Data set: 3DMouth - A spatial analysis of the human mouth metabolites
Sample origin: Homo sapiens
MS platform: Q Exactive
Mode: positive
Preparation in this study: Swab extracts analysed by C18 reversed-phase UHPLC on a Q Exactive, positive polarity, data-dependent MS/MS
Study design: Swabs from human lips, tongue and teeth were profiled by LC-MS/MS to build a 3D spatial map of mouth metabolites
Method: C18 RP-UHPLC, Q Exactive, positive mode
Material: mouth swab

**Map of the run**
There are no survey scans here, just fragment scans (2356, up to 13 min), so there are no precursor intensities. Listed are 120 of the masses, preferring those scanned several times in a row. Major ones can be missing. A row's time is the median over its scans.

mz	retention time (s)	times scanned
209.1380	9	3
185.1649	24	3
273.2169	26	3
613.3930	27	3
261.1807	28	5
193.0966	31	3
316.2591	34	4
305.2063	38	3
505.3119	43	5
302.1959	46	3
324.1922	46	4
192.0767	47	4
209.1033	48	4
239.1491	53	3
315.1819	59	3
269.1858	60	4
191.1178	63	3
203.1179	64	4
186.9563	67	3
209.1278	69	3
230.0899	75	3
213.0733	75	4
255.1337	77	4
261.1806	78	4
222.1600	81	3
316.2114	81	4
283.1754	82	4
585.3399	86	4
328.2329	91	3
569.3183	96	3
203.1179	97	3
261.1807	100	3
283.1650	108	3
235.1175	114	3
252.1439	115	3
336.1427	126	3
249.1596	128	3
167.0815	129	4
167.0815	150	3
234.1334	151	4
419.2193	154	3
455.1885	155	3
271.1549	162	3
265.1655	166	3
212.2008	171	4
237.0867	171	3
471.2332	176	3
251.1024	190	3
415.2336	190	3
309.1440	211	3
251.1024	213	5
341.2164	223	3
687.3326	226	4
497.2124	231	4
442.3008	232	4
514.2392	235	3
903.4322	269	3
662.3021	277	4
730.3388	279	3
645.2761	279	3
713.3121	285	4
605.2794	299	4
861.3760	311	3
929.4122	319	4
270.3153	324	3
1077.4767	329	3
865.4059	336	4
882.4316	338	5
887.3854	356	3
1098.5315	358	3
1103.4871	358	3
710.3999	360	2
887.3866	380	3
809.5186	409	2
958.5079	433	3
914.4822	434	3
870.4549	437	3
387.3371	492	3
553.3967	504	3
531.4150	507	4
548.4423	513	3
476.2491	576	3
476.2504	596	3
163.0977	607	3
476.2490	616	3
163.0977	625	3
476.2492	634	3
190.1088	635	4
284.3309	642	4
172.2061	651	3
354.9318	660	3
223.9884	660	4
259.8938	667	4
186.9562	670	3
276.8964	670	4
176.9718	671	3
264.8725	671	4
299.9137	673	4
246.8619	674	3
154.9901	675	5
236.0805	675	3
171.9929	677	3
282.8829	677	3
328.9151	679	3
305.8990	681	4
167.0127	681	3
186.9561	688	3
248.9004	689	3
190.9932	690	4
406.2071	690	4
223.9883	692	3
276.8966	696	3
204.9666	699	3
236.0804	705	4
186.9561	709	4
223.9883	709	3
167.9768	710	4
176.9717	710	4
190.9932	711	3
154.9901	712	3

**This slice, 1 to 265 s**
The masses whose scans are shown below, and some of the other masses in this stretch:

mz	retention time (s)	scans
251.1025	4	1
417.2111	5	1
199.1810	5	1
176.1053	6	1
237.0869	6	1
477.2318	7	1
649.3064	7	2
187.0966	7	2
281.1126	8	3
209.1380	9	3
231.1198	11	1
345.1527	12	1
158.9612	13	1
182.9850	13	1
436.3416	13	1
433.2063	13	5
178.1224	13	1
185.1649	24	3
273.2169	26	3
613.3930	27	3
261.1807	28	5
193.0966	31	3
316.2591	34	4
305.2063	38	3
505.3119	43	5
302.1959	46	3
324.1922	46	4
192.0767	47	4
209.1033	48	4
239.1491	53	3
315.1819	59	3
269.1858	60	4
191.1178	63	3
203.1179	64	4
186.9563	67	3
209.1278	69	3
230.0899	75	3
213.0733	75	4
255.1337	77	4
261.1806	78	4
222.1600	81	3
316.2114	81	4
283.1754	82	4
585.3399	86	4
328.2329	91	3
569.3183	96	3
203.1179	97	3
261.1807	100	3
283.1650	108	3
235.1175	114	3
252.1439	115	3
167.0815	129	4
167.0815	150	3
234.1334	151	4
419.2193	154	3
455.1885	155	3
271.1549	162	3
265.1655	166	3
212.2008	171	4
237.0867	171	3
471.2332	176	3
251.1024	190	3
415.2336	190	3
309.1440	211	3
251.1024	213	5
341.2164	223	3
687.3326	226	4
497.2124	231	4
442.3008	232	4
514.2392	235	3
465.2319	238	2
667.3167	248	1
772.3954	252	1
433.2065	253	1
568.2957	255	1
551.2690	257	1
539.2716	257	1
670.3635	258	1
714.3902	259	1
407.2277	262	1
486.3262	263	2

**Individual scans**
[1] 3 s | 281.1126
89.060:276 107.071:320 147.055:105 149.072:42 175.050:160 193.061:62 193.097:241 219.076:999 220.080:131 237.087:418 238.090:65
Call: Tentative formulas, best first: C13H17N2O5+ 0.73. Top candidate: [M+H]+ of C13H16N2O5. Assuming C13H17N2O5+: assigned product ions: 237.087 C11H13N2O4+, 219.076 C11H11N2O3+, 193.097 C10H13N2O2+, 193.061 C9H9N2O3+, 175.050 C9H7N2O2+, 149.072 C8H9N2O+, 147.055 C8H7N2O+, 107.071 C4H11O3+, 89.060 C4H9O2+.

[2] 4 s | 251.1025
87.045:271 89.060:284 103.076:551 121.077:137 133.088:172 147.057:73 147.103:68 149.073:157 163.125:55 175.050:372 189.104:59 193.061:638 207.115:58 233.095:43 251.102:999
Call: Tentative composition C12H15N2O4+. This spectrum alone may not be enough to confirm it. Confidence 0.63.
Fragment ions:
m/z 87.045 C4H7O2+
m/z 89.060 C4H9O2+
m/z 103.076 C5H11O2+
m/z 121.077 C7H9N2+
m/z 147.057 C8H7N2O+
m/z 149.073 C8H9N2O+
m/z 163.125 C10H15N2+ (C2O4 lost)
m/z 175.050 C9H7N2O2+ (C3H8O2 lost)
m/z 189.104 C11H13N2O+ (CH2O3 lost)
m/z 193.061 C9H9N2O3+ (C3H6O lost)
m/z 207.115 C11H15N2O2+ (CO2 lost)
m/z 251.102 C12H15N2O4+ (precursor)

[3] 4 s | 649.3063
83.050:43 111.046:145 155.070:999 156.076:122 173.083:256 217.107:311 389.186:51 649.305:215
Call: Tentative composition C30H49O15+. Confidence 0.66.
Fragment ions:
m/z 83.050 C5H7O+
m/z 111.046 C6H7O2+
m/z 217.107 C10H17O5+
m/z 649.305 C30H49O15+ (precursor)
Possible structures for C30H48O15 [M+H]+ (probability):
0.22 O=C1CCCCC(=O)OCCOCCOC(=O)CCCCC(=O)OCCOCCOC(=O)CCCCC(=O)OCCOCCO1 (in silico)
0.78 none of these

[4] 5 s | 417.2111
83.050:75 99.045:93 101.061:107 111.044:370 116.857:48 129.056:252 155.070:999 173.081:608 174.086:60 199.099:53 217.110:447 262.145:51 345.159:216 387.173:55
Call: C20H33O9+; most likely C20H32O9 as [M+H]+. No structure assigned. Confidence 0.72.
Fragment ions:
m/z 83.050 C5H7O+
m/z 99.045 C5H7O2+
m/z 101.061 C5H9O2+
m/z 111.044 C6H7O2+
m/z 129.056 C6H9O3+
m/z 173.081 C8H13O4+
Possible structures for C20H32O9 [M+H]+ (probability):
0.12 O=C1CCCCC(=O)OCCOCCOC(=O)CCCCC(=O)OCCCCO1 (in silico)
0.03 CC1CCOC(=O)CCCCC(=O)OCCOCCOC(=O)CCCCC(=O)O1 (in silico)
0.85 none of these

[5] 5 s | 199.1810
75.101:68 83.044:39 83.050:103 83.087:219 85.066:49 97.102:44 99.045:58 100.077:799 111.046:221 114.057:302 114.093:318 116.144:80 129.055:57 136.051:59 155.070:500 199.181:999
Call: Tentative composition C11H23N2O+. This scan alone may not settle the call. Confidence 0.71.
Fragment ions:
m/z 83.050 C5H7O+
m/z 83.087 C6H11+
m/z 85.066 C5H9O+
m/z 97.102 C7H13+
m/z 100.077 C5H10NO+ (C6H13N lost)
m/z 114.093 C6H12NO+ (C5H11N lost)
m/z 116.144 C7H18N+ (C4H5NO lost)
m/z 199.181 C11H23N2O+ (precursor)

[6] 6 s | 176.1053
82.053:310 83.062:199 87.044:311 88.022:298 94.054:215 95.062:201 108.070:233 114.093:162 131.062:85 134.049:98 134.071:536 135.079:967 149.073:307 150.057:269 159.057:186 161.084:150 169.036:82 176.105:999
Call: Tentative composition C11H14NO+. This scan alone may not settle the call. Some main peaks are unassigned, so the spectrum may be mixed.

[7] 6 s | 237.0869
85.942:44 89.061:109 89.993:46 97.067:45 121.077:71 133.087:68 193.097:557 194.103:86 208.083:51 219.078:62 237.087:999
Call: Tentative formulas, best first: C11H13N2O4+ 0.86. Top candidate: [M+H]+ of C11H12N2O4. Assuming C11H13N2O4+: assigned product ions: 219.078 C11H11N2O3+, 193.097 C10H13N2O2+, 121.077 C7H9N2+, 89.061 C4H9O2+. Mass differences fit H2O to 219.078, CO2 to 193.097.

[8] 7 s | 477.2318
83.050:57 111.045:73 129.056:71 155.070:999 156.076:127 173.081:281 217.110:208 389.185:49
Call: C22H37O11+; most likely C22H36O11 as [M+H]+. No structure assigned. Confidence 0.77.
Fragment ions:
m/z 83.050 C5H7O+
m/z 111.045 C6H7O2+
m/z 129.056 C6H9O3+
m/z 173.081 C8H13O4+
m/z 389.185 C18H29O9+ (C4H8O2 lost)
Possible structures for C22H36O11 [M+H]+ (probability):
0.20 O=C1CCCCC(=O)OCCOCCOC(=O)CCCCC(=O)OCCOCCOCCO1 (in silico)
0.80 none of these

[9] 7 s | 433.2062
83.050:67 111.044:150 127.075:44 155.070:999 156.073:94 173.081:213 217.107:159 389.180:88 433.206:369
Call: [M+H]+ of C20H32O10; best candidate, uncertain: 1,4,7,14,17,20-hexaoxacyclohexacosane-8,13,21,26-tetrone, O=C1CCCCC(=O)OCCOCCOC(=O)CCCCC(=O)OCCOCCO1. Confidence 0.67.
Fragment ions:
m/z 83.050 C5H7O+
m/z 111.044 C6H7O2+
m/z 127.075 C7H11O2+
m/z 173.081 C8H13O4+
m/z 217.107 C10H17O5+
m/z 389.180 C18H29O9+ (C2H4O lost)
m/z 433.206 C20H33O10+ (precursor)
Possible structures for C20H32O10 [M+H]+ (probability):
0.67 1,4,7,14,17,20-hexaoxacyclohexacosane-8,13,21,26-tetrone, O=C1CCCCC(=O)OCCOCCOC(=O)CCCCC(=O)OCCOCCO1
0.33 none of these

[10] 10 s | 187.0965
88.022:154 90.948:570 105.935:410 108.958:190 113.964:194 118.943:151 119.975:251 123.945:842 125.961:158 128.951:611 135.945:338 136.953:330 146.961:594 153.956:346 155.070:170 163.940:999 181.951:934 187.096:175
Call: Likely inorganic or metal-containing ion. Confidence 0.80.

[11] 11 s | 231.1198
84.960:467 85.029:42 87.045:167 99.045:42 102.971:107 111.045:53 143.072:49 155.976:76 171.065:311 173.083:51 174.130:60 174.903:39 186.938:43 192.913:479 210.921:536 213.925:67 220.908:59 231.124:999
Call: Tentative composition C9H20NaO5+. This scan alone may not settle the call. Some main peaks are unassigned, so the spectrum may be mixed.

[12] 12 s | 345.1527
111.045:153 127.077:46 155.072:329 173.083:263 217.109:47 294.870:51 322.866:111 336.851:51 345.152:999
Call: Tentative composition C16H25O8+. May be an in-source fragment. Confidence 0.79.
Fragment ions:
m/z 111.045 C6H7O2+
m/z 127.077 C7H11O2+
m/z 173.083 C8H13O4+
m/z 217.109 C10H17O5+
m/z 345.152 C16H25O8+ (precursor)

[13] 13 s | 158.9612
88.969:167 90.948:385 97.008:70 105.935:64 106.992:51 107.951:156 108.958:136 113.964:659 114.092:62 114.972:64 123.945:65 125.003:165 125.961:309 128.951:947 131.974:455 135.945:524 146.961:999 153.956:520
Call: Likely inorganic or metal-containing ion. Confidence 0.80.

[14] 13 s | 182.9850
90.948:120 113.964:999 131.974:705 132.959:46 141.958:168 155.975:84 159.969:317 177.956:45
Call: Likely inorganic or metal-containing ion. Confidence 0.80.

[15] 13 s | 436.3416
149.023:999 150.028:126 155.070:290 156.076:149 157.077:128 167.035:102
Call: C26H46NO4+; most likely C26H42O4 as [M+NH4]+. No structure assigned. Confidence 0.78. Class: Benzene and substituted derivatives. This scan alone may not settle the call.
Fragment ions:
m/z 149.023 C8H5O3+
m/z 167.035 C8H7O4+
Possible structures for C26H42O4 [M+NH4]+ (probability):
0.07 Dinonyl phthalate, CCCCCCCCCOC(=O)c1ccccc1C(=O)OCCCCCCCCC
0.03 dinonan-2-yl benzene-1,3-dicarboxylate, CCCCCCCC(C)OC(=O)c1cccc(C(=O)OC(C)CCCCCCC)c1
0.90 none of these

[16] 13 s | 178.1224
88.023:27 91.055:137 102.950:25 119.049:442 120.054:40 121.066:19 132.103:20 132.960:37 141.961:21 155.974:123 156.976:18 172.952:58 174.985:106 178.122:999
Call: Tentative composition C11H16NO+. Confidence 0.87.
Fragment ions:
m/z 91.055 C7H7+ (C4H9NO lost)
m/z 119.049 C8H7O+ (C3H9N lost)
m/z 121.066 C8H9O+ (C3H7N lost)
m/z 178.122 C11H16NO+ (precursor)

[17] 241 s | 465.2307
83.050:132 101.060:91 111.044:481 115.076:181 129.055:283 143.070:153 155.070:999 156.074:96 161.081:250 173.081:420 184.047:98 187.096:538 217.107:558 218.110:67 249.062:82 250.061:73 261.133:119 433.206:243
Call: C21H37O11+; most likely C21H36O11 as [M+H]+. No structure assigned. Confidence 0.91. Class: Carboxylic acids and derivatives.
Fragment ions:
m/z 83.050 C5H7O+
m/z 101.060 C5H9O2+
m/z 111.044 C6H7O2+
m/z 115.076 C6H11O2+
m/z 129.055 C6H9O3+
m/z 143.070 C7H11O3+
m/z 161.081 C7H13O4+
m/z 173.081 C8H13O4+
m/z 187.096 C9H15O4+
m/z 217.107 C10H17O5+
m/z 249.062 C9H13O8+
m/z 261.133 C12H21O6+
m/z 433.206 C20H33O10+ (CH4O lost)

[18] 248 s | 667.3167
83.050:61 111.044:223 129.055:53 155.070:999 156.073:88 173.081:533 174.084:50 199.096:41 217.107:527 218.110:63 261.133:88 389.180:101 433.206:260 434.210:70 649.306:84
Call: C30H51O16+; most likely C30H50O16 as [M+H]+. No structure assigned. Confidence 0.97. Class: Carboxylic acids and derivatives.
Fragment ions:
m/z 83.050 C5H7O+
m/z 111.044 C6H7O2+
m/z 129.055 C6H9O3+
m/z 173.081 C8H13O4+
m/z 199.096 C10H15O4+
m/z 217.107 C10H17O5+
m/z 261.133 C12H21O6+
m/z 389.180 C18H29O9+
m/z 433.206 C20H33O10+
m/z 649.306 C30H49O15+ (H2O lost)

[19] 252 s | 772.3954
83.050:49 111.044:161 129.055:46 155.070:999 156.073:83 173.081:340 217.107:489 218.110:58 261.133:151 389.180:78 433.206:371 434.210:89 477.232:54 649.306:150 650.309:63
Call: C34H62NO18+; most likely C34H58O18 as [M+NH4]+. No structure assigned. Confidence 0.92.
Fragment ions:
m/z 83.050 C5H7O+
m/z 111.044 C6H7O2+
m/z 129.055 C6H9O3+
m/z 173.081 C8H13O4+
m/z 217.107 C10H17O5+
m/z 261.133 C12H21O6+
m/z 433.206 C20H33O10+
m/z 477.232 C22H37O11+

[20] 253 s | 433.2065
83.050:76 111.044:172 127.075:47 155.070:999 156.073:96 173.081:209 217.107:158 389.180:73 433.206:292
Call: The ion is C20H33O10+. Confidence 0.94. Class: Carboxylic acids and derivatives. May be an in-source fragment.
Fragment ions:
m/z 83.050 C5H7O+
m/z 111.044 C6H7O2+
m/z 127.075 C7H11O2+
m/z 173.081 C8H13O4+
m/z 217.107 C10H17O5+
m/z 389.180 C18H29O9+ (C2H4O lost)
m/z 433.206 C20H33O10+ (precursor)

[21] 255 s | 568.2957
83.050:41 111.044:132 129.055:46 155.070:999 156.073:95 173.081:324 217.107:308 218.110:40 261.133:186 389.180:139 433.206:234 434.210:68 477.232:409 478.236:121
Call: C25H46NO13+; most likely C25H42O13 as [M+NH4]+. No structure assigned. Confidence 0.96.
Fragment ions:
m/z 83.050 C5H7O+
m/z 111.044 C6H7O2+
m/z 129.055 C6H9O3+
m/z 173.081 C8H13O4+
m/z 217.107 C10H17O5+
m/z 261.133 C12H21O6+
m/z 389.180 C18H29O9+
m/z 433.206 C20H33O10+
m/z 477.232 C22H37O11+ (C3H9NO2 lost)

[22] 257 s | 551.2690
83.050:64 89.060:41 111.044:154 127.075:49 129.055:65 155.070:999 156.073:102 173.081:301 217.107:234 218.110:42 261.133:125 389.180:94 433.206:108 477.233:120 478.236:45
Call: Comes out with scan 21, and together they fit one molecule, C25H42O13, as [M+NH4]+ there and [M+H]+ here. The ion is then C25H43O13+.
Fragment ions:
m/z 83.050 C5H7O+
m/z 89.060 C4H9O2+
m/z 111.044 C6H7O2+
m/z 127.075 C7H11O2+
m/z 129.055 C6H9O3+
m/z 173.081 C8H13O4+
m/z 217.107 C10H17O5+
m/z 261.133 C12H21O6+
m/z 389.180 C18H29O9+
m/z 433.206 C20H33O10+
m/z 477.233 C22H37O11+ (C3H6O2 lost)

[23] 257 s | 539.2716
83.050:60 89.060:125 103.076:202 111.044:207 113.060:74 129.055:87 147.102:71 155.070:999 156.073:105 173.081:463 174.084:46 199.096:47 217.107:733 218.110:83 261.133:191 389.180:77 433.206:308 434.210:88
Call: C24H43O13+; most likely C24H42O13 as [M+H]+. No structure assigned. Confidence 0.98. Class: Carboxylic acids and derivatives.
Fragment ions:
m/z 83.050 C5H7O+
m/z 89.060 C4H9O2+
m/z 103.076 C5H11O2+
m/z 111.044 C6H7O2+
m/z 113.060 C6H9O2+
m/z 129.055 C6H9O3+
m/z 147.102 C7H15O3+
m/z 173.081 C8H13O4+
m/z 199.096 C10H15O4+
m/z 217.107 C10H17O5+
m/z 261.133 C12H21O6+
m/z 389.180 C18H29O9+
m/z 433.206 C20H33O10+
Possible structures for C24H42O13 [M+H]+ (probability):
0.13 O=C(CCCCC(=O)OCCOCCOC(=O)CCCCC(=O)OCCOCCO)OCCOCCO (in silico)
0.87 none of these

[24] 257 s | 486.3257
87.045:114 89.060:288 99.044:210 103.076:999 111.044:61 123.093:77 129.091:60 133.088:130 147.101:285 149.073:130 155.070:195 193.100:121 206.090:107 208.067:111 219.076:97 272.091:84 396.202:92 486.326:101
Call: C22H48NO10+; most likely C22H44O10 as [M+NH4]+. No structure assigned. Confidence 0.95.
Fragment ions:
m/z 87.045 C4H7O2+
m/z 89.060 C4H9O2+
m/z 99.044 C5H7O2+
m/z 103.076 C5H11O2+
m/z 111.044 C6H7O2+
m/z 129.091 C7H13O2+
m/z 133.088 C6H13O3+
m/z 147.101 C7H15O3+
m/z 193.100 C15H13+
m/z 486.326 C22H48NO10+ (precursor)

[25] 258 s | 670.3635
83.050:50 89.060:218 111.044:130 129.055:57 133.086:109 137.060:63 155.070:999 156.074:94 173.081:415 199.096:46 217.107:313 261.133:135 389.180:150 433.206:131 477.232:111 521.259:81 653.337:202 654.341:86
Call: C30H56NO15+; most likely C30H52O15 as [M+NH4]+. No structure assigned. Confidence 0.93. Class: Carboxylic acids and derivatives.
Fragment ions:
m/z 83.050 C5H7O+
m/z 89.060 C4H9O2+
m/z 111.044 C6H7O2+
m/z 129.055 C6H9O3+
m/z 133.086 C6H13O3+
m/z 137.060 C8H9O2+
m/z 173.081 C8H13O4+
m/z 199.096 C10H15O4+
m/z 217.107 C10H17O5+
m/z 261.133 C12H21O6+
m/z 389.180 C18H29O9+
m/z 433.206 C20H33O10+
m/z 477.232 C22H37O11+
m/z 521.259 C24H41O12+
m/z 653.337 C30H53O15+ (NH3 lost)

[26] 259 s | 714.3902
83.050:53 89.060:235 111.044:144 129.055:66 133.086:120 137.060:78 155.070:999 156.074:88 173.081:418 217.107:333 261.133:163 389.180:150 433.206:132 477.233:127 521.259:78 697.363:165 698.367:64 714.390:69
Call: C32H60NO16+; most likely C32H56O16 as [M+NH4]+. No structure assigned. Confidence 0.90.
Fragment ions:
m/z 83.050 C5H7O+
m/z 89.060 C4H9O2+
m/z 111.044 C6H7O2+
m/z 129.055 C6H9O3+
m/z 133.086 C6H13O3+
m/z 137.060 C8H9O2+
m/z 173.081 C8H13O4+
m/z 217.107 C10H17O5+
m/z 261.133 C12H21O6+
m/z 433.206 C20H33O10+
m/z 477.233 C22H37O11+
m/z 521.259 C24H41O12+
m/z 697.363 C32H57O16+ (NH3 lost)
m/z 714.390 C32H60NO16+ (precursor)

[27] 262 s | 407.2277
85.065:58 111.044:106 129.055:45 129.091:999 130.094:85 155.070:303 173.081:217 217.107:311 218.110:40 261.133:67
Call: C19H35O9+; most likely C19H34O9 as [M+H]+. No structure assigned. Confidence 0.94. Class: Fatty Acyls.
Fragment ions:
m/z 85.065 C5H9O+
m/z 111.044 C6H7O2+
m/z 129.055 C6H9O3+
m/z 129.091 C7H13O2+
m/z 173.081 C8H13O4+
m/z 217.107 C10H17O5+
m/z 261.133 C12H21O6+

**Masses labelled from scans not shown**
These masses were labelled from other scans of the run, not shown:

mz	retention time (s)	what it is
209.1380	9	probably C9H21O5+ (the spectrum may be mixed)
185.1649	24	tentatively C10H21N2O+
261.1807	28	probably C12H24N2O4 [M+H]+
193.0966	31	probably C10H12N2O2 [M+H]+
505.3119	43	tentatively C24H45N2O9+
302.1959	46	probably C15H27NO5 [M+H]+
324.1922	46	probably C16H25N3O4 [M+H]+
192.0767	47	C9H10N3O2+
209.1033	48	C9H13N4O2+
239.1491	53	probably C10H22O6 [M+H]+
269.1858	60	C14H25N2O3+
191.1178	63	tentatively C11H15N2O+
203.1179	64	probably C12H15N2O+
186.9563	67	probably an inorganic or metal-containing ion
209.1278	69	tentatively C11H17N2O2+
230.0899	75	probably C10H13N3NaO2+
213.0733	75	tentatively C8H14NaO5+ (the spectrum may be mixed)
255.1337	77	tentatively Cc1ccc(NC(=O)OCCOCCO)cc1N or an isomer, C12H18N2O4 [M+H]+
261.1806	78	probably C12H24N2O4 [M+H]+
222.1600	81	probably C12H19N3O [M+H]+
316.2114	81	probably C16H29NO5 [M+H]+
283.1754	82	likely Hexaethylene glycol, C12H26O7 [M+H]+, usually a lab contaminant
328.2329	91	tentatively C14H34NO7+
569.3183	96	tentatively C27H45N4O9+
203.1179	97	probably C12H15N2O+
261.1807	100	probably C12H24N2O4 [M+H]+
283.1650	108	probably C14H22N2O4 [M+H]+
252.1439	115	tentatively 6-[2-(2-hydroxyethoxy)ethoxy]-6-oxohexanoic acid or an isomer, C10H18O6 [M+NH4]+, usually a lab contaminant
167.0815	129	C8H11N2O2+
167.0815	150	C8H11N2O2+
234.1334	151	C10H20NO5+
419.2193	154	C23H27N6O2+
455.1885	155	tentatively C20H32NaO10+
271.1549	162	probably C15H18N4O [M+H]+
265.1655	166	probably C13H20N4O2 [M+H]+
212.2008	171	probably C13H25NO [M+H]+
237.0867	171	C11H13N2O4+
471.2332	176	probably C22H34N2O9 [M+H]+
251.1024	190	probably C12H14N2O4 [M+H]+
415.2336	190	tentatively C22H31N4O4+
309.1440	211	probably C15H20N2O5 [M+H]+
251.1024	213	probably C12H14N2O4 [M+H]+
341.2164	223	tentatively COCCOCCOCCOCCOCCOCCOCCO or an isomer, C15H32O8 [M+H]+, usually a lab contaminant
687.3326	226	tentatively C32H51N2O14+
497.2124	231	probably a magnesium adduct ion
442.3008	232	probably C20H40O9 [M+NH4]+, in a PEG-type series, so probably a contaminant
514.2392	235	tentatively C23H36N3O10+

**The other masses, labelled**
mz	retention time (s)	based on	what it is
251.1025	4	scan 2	tentatively C12H15N2O4+
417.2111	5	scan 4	probably C20H32O9 [M+H]+
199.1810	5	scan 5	tentatively C11H23N2O+
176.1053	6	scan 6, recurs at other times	tentatively C11H14NO+ (the spectrum may be mixed) (perhaps background, or a peak's tail)
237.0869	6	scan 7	no label
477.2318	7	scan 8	probably C22H36O11 [M+H]+
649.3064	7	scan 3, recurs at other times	tentatively C30H49O15+ (perhaps background, or a peak's tail)
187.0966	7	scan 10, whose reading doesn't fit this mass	no label
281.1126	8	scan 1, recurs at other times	no label (perhaps background, or a peak's tail)
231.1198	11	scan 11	tentatively C9H20NaO5+ (the spectrum may be mixed)
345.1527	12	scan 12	tentatively C16H25O8+
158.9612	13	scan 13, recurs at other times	probably an inorganic or metal-containing ion (perhaps background, or a peak's tail)
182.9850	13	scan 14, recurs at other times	probably an inorganic or metal-containing ion (perhaps background, or a peak's tail)
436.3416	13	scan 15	probably C26H42O4 [M+NH4]+
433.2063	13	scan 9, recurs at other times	tentatively 1,4,7,14,17,20-hexaoxacyclohexacosane-8,13,21,26-tetrone, C20H32O10 [M+H]+, usually a lab contaminant (perhaps background, or a peak's tail)
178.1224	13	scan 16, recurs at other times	tentatively C11H16NO+ (perhaps background, or a peak's tail)
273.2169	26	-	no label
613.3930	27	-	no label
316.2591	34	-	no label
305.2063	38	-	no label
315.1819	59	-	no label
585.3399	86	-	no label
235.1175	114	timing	probably [M+H]+ of the molecule that gives 252.1439 (C10H18O6), usually a lab contaminant
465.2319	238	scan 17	probably C21H36O11 [M+H]+
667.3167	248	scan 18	probably C30H50O16 [M+H]+
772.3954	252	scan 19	probably C34H58O18 [M+NH4]+
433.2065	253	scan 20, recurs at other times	C20H33O10+ (perhaps background, or a peak's tail)
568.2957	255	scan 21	probably C25H42O13 [M+NH4]+
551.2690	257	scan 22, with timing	probably [M+H]+ of the molecule that gives 568.2957 (C25H42O13)
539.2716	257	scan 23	probably C24H42O13 [M+H]+
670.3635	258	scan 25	probably C30H52O15 [M+NH4]+, in a PEG-type series, so probably a contaminant
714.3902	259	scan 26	probably C32H56O16 [M+NH4]+, in a PEG-type series, so probably a contaminant
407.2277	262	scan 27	probably C19H34O9 [M+H]+
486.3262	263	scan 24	probably C22H44O10 [M+NH4]+

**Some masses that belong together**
- At 115 s, 2 masses probably come from one molecule, tentatively 6-[2-(2-hydroxyethoxy)ethoxy]-6-oxohexanoic acid or an isomer (C10H18O6), usually a lab contaminant: 252.1439 [M+NH4]+ and 235.1175 [M+H]+.
- At 255 s, 2 masses probably come from one molecule, C25H42O13: 568.2957 [M+NH4]+ and 551.2690 [M+H]+.